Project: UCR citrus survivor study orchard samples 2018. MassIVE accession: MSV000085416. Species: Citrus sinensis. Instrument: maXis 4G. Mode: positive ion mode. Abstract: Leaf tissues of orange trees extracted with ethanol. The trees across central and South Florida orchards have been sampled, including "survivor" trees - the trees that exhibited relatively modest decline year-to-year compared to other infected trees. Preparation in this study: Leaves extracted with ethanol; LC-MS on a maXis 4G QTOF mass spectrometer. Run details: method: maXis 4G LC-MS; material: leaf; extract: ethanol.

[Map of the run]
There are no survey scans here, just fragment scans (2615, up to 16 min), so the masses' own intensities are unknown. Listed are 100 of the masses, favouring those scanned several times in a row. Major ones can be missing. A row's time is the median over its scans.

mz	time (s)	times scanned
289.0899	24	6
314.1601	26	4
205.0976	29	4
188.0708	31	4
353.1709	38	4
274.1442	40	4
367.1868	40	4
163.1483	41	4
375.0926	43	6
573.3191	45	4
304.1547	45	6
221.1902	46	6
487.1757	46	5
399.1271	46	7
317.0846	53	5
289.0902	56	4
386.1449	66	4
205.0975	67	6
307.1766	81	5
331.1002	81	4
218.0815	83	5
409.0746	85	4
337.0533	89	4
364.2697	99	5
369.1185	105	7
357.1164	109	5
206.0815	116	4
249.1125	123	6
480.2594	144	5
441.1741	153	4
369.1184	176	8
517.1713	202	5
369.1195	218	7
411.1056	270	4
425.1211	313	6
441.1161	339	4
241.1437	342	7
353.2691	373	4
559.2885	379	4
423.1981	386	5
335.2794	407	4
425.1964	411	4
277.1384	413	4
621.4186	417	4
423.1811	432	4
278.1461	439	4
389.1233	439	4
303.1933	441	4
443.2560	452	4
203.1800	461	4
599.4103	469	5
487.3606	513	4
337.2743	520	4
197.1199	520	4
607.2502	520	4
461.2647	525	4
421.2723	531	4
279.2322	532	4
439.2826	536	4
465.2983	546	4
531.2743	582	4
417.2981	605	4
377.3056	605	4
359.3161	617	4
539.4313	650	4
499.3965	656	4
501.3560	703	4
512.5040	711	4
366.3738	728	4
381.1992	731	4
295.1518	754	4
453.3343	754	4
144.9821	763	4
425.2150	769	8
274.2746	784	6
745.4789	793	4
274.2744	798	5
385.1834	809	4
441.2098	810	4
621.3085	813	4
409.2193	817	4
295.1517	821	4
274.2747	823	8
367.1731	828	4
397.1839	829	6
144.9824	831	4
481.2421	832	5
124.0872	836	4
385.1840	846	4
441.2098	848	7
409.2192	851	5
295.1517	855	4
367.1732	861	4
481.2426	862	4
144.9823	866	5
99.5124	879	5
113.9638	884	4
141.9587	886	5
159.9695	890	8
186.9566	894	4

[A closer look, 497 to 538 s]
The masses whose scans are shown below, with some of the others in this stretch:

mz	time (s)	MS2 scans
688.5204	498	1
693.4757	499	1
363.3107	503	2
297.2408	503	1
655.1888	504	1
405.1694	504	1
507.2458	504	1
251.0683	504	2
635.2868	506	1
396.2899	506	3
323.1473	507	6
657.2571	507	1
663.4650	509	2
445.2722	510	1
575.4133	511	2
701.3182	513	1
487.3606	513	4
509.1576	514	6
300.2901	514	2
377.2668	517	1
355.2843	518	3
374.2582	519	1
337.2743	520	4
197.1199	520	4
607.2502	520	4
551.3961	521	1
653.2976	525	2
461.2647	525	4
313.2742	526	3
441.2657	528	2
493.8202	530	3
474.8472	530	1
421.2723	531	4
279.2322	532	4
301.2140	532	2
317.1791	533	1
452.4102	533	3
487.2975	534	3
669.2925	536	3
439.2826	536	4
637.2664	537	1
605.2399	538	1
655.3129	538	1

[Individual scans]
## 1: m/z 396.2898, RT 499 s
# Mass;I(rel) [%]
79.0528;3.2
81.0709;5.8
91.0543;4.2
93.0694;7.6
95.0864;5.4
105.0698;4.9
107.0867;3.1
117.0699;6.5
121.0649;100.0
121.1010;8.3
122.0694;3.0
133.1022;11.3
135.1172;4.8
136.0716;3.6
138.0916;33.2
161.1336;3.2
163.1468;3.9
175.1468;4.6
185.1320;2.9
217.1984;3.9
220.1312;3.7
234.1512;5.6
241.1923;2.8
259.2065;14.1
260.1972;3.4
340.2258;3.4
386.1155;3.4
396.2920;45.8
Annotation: Fragments: 259.2065 C18H27O+, 138.0916 C8H12NO+, 121.0649 C8H9O+. Ion C26H38NO2+, likely [M+H]+ of C26H37NO2; structure open. Likely class: Phenols.

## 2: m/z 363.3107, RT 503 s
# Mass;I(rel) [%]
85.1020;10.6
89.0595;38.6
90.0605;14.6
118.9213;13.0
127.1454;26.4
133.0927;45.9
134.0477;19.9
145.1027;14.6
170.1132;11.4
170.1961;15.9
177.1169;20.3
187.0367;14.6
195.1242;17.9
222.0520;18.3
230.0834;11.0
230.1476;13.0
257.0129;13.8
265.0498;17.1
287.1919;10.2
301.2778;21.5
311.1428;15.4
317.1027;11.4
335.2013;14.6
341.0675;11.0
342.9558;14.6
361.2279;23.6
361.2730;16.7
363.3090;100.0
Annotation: The ion is C20H43O5+. This scan alone may not settle the call. Much of the strong signal is not assigned to this ion.

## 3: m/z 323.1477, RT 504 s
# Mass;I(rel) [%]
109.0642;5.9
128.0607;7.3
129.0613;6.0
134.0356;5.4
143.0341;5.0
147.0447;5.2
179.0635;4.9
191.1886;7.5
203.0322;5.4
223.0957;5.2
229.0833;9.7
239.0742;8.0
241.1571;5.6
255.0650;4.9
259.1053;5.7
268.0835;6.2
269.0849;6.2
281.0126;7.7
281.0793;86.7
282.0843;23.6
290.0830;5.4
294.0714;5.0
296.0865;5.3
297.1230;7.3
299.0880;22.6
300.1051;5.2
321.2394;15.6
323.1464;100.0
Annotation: Best ion formula, uncertain: C15H24NaO6+. The call may need more than this one scan. Much of the strong signal is not assigned to this ion.

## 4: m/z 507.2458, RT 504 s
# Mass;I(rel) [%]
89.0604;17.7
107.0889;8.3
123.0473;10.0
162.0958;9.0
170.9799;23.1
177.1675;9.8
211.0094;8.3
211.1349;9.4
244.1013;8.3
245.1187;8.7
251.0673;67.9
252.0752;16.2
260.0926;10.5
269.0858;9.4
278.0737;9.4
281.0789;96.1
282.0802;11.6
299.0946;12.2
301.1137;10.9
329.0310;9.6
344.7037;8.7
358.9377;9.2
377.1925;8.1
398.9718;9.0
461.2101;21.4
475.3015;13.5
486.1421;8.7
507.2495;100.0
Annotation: Best ion formula, uncertain: C27H36N2NaO6+. Another ion of the same compound would help confirm this.

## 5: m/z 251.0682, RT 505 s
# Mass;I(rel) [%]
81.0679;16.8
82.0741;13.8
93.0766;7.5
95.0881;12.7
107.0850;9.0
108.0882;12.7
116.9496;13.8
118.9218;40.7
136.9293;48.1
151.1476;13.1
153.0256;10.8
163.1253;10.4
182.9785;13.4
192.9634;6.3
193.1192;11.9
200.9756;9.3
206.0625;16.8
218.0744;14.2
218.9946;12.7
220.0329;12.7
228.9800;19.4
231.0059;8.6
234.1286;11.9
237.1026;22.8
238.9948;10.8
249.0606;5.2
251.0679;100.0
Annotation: Best ion formula, uncertain: C14H12NaO3+. Much of the strong signal is not assigned to this ion.

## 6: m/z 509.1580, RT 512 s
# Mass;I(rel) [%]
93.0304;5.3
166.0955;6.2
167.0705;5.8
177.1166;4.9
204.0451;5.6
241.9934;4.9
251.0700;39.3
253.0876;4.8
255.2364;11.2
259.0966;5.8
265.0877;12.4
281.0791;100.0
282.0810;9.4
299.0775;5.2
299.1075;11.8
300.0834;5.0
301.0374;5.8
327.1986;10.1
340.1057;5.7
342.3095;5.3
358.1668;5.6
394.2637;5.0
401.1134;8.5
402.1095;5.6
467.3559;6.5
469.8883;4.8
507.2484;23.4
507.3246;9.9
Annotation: Best ion formula, uncertain: C26H30KO8+. This scan alone may not settle the call.

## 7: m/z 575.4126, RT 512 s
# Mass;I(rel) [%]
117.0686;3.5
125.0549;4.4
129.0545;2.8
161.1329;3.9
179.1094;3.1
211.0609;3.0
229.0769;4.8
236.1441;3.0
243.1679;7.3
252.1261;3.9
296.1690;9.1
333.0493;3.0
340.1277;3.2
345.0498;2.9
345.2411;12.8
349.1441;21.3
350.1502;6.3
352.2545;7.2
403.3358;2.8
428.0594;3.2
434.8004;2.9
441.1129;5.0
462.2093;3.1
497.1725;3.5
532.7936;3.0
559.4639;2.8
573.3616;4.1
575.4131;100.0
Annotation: Fragments with one fitting formula: 161.1329 C12H17+, 129.0545 C6H9O3+.

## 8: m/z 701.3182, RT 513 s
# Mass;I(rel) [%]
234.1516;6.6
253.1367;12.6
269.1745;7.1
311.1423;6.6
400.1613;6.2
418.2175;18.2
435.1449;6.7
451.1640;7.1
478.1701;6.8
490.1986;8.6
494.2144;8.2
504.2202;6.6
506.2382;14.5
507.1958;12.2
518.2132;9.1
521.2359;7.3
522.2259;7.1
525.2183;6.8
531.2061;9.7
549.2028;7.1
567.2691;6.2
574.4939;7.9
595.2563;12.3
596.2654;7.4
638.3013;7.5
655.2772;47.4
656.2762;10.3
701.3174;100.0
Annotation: Losses from the precursor: C2H6O to 655.2772.

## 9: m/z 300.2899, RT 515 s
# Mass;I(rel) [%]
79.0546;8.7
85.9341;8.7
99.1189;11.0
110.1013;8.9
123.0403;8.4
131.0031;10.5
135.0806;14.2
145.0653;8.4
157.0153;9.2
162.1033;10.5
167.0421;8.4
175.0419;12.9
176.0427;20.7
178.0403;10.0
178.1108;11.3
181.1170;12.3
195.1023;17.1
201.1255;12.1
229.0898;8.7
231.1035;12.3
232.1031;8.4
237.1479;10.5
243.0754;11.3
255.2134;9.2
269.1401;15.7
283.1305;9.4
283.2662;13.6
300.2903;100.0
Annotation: Best ion formula, uncertain: C18H38NO2+.

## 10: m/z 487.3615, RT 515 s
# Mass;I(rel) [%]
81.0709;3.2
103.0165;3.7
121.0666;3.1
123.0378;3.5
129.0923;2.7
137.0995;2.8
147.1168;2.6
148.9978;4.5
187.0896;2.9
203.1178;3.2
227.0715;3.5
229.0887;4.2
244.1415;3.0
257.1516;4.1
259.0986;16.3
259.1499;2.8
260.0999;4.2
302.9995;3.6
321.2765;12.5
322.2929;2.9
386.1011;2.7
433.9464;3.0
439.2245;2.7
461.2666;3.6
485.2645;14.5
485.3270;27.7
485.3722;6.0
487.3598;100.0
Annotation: Fragments with one fitting formula: 147.1168 C11H15+.

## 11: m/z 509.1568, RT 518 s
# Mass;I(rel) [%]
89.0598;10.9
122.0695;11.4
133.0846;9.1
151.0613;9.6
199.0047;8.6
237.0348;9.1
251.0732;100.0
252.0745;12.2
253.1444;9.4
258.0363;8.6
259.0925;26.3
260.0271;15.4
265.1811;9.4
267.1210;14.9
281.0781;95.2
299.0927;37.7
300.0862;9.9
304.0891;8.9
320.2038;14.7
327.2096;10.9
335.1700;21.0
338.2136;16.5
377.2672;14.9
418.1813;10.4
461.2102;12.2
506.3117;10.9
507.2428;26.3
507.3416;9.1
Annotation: Best ion formula, uncertain: C29H26NaO7+. This scan alone may not settle the call.

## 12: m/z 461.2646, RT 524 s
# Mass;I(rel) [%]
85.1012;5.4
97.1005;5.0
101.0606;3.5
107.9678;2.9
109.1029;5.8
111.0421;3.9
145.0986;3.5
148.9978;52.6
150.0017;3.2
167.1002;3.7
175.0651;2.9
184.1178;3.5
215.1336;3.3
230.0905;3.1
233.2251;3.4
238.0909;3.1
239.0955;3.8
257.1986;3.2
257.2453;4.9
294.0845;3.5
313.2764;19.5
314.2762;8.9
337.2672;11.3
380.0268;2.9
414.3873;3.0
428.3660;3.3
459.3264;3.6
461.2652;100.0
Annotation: Best ion formula, uncertain: C21H43NaO7P+.
Chance of each structure for C21H43O7P [M+Na]+: 18% CCCCCCCCCCCCCCCC(=O)OCC(O)COP(=O)(O)OCC; 8% CCCCCCCCCCCCCCCC(=O)OCC(O)COP(=O)(OC)OC; 3% methyl 10-dimethoxyphosphoryloxy-9-hydroxyoctadecanoate, CCCCCCCCC(OP(=O)(OC)OC)C(O)CCCCCCCC(=O)OC; 71% other

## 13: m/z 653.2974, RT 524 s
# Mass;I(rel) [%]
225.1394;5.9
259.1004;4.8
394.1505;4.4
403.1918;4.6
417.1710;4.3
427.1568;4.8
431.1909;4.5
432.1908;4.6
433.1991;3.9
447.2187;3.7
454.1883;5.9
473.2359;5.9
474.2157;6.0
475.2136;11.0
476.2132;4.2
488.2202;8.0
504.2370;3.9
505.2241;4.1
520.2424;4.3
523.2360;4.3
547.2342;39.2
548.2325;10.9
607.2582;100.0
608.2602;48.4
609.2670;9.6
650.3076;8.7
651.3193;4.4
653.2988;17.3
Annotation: Fragments: 547.2342 C33H31N4O4+, 475.2136 C30H27N4O2+, 432.1908 C25H26N3O4+, 225.1394 C15H17N2+. Ion C37H41N4O7+, likely [M+H]+ of C37H40N4O7; structure open.

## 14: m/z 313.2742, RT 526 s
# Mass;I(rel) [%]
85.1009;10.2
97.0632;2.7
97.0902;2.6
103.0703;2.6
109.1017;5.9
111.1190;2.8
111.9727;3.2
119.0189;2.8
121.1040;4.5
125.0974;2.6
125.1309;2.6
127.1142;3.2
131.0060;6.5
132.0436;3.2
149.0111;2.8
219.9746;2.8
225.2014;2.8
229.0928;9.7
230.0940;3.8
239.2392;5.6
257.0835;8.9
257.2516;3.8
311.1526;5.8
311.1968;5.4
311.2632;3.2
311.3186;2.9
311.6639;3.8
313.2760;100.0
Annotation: Fragments with one fitting formula: 109.1017 C8H13+, 85.1009 C6H13+.

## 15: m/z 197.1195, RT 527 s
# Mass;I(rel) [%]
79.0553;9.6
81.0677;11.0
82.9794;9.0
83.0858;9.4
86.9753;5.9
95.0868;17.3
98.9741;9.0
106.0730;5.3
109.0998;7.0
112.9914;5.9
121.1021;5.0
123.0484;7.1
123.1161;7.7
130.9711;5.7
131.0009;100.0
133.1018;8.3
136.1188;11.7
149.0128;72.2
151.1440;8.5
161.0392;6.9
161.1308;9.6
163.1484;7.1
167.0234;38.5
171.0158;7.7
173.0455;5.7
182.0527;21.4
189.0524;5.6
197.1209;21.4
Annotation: Fragments with one fitting formula: 83.0858 C6H11+.

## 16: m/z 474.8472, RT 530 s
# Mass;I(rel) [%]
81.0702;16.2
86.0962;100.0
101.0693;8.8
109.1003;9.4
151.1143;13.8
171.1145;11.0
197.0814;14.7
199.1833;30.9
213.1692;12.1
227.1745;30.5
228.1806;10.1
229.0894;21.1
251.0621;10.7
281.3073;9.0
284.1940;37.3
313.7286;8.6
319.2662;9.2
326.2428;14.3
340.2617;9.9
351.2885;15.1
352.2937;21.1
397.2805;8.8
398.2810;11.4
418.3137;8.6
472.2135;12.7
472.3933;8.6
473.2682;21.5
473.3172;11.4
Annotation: Fragments with one fitting formula: 86.0962 C5H12N+, 81.0702 C6H9+.

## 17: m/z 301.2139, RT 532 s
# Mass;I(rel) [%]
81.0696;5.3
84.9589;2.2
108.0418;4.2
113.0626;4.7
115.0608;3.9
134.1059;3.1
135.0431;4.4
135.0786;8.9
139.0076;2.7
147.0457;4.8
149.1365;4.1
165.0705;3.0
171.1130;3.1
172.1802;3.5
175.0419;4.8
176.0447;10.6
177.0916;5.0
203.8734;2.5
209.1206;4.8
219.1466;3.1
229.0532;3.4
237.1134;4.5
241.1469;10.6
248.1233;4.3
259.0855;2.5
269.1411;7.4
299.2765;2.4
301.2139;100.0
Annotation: The ion is C18H30NaO2+. Another ion of the same compound would help confirm this.

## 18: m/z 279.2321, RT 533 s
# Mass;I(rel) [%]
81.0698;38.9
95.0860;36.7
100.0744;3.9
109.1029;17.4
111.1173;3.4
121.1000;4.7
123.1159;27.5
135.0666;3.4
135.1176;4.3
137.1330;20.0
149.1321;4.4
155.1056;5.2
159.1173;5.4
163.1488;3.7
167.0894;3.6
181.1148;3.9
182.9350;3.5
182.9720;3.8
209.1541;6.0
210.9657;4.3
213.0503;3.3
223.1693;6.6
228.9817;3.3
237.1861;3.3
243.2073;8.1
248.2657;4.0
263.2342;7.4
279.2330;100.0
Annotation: The ion is C18H31O2+.

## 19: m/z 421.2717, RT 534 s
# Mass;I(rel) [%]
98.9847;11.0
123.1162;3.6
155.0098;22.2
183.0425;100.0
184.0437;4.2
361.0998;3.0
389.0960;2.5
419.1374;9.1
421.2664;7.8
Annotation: Best ion formula, uncertain: C21H42O6P+. This scan alone may not settle the call.

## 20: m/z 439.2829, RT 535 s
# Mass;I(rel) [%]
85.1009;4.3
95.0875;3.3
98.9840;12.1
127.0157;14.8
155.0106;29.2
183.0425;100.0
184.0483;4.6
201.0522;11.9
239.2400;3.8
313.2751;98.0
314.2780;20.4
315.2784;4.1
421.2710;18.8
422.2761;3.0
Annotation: Fragment formulas: 421.2710 C21H42O6P+, 183.0425 C5H12O5P+, 155.0106 C3H8O5P+. [M+H]+ of C21H43O7P; a weak lead is CCCCCCCCCCCCCCCC(=O)OCC(O)COP(=O)(O)OCC or something close to it.

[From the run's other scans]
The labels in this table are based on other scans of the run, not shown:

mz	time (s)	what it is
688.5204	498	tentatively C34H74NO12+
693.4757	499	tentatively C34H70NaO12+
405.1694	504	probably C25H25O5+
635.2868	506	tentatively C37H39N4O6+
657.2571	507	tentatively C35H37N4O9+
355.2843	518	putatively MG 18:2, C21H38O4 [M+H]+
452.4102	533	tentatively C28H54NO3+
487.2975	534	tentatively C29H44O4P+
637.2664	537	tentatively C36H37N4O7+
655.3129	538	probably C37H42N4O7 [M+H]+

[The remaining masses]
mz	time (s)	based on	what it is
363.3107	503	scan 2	probably C20H43O5+ (the spectrum may be mixed)
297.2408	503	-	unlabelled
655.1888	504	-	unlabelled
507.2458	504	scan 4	tentatively C27H36N2NaO6+
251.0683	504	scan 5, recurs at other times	tentatively C14H12NaO3+ (the spectrum may be mixed) (perhaps background, or a peak's tail)
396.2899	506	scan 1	probably C26H37NO2 [M+H]+
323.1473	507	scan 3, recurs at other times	tentatively C15H24NaO6+ (the spectrum may be mixed) (perhaps background, or a peak's tail)
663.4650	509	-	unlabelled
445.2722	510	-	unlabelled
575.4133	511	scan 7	unlabelled
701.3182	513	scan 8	unlabelled
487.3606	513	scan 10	unlabelled
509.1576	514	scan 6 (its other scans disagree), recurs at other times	tentatively C26H30KO8+ (perhaps background, or a peak's tail)
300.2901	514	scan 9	tentatively C18H38NO2+
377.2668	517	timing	probably [M+Na]+ of the molecule that gives 355.2843 (putatively MG 18:2)
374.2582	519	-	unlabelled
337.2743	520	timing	probably [M+H-H2O]+ of the molecule that gives 355.2843 (putatively MG 18:2)
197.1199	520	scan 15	unlabelled
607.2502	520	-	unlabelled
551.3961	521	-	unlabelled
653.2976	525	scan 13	probably C37H40N4O7 [M+H]+
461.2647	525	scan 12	tentatively C21H43NaO7P+
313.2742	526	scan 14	unlabelled
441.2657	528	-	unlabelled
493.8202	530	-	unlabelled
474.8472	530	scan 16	unlabelled
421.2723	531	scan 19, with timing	probably [M+H-H2O]+ of the molecule that gives 439.2826 (tentatively CCCCCCCCCCCCCCCC(=O)OCC(O)COP(=O)(O)OCC or an isomer)
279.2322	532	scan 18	C18H31O2+
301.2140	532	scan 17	probably C18H30NaO2+
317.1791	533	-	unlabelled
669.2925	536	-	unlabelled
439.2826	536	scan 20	tentatively CCCCCCCCCCCCCCCC(=O)OCC(O)COP(=O)(O)OCC or an isomer, C21H43O7P [M+H]+
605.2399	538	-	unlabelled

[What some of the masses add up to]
- At 518 s, 3 masses probably come from one molecule, putatively MG 18:2 (C21H38O4): 355.2843 [M+H]+, 377.2668 [M+Na]+ and 337.2743 [M+H-H2O]+.
- At 536 s, 2 masses probably come from one molecule, tentatively CCCCCCCCCCCCCCCC(=O)OCC(O)COP(=O)(O)OCC or an isomer (C21H43O7P): 439.2826 [M+H]+ and 421.2723 [M+H-H2O]+.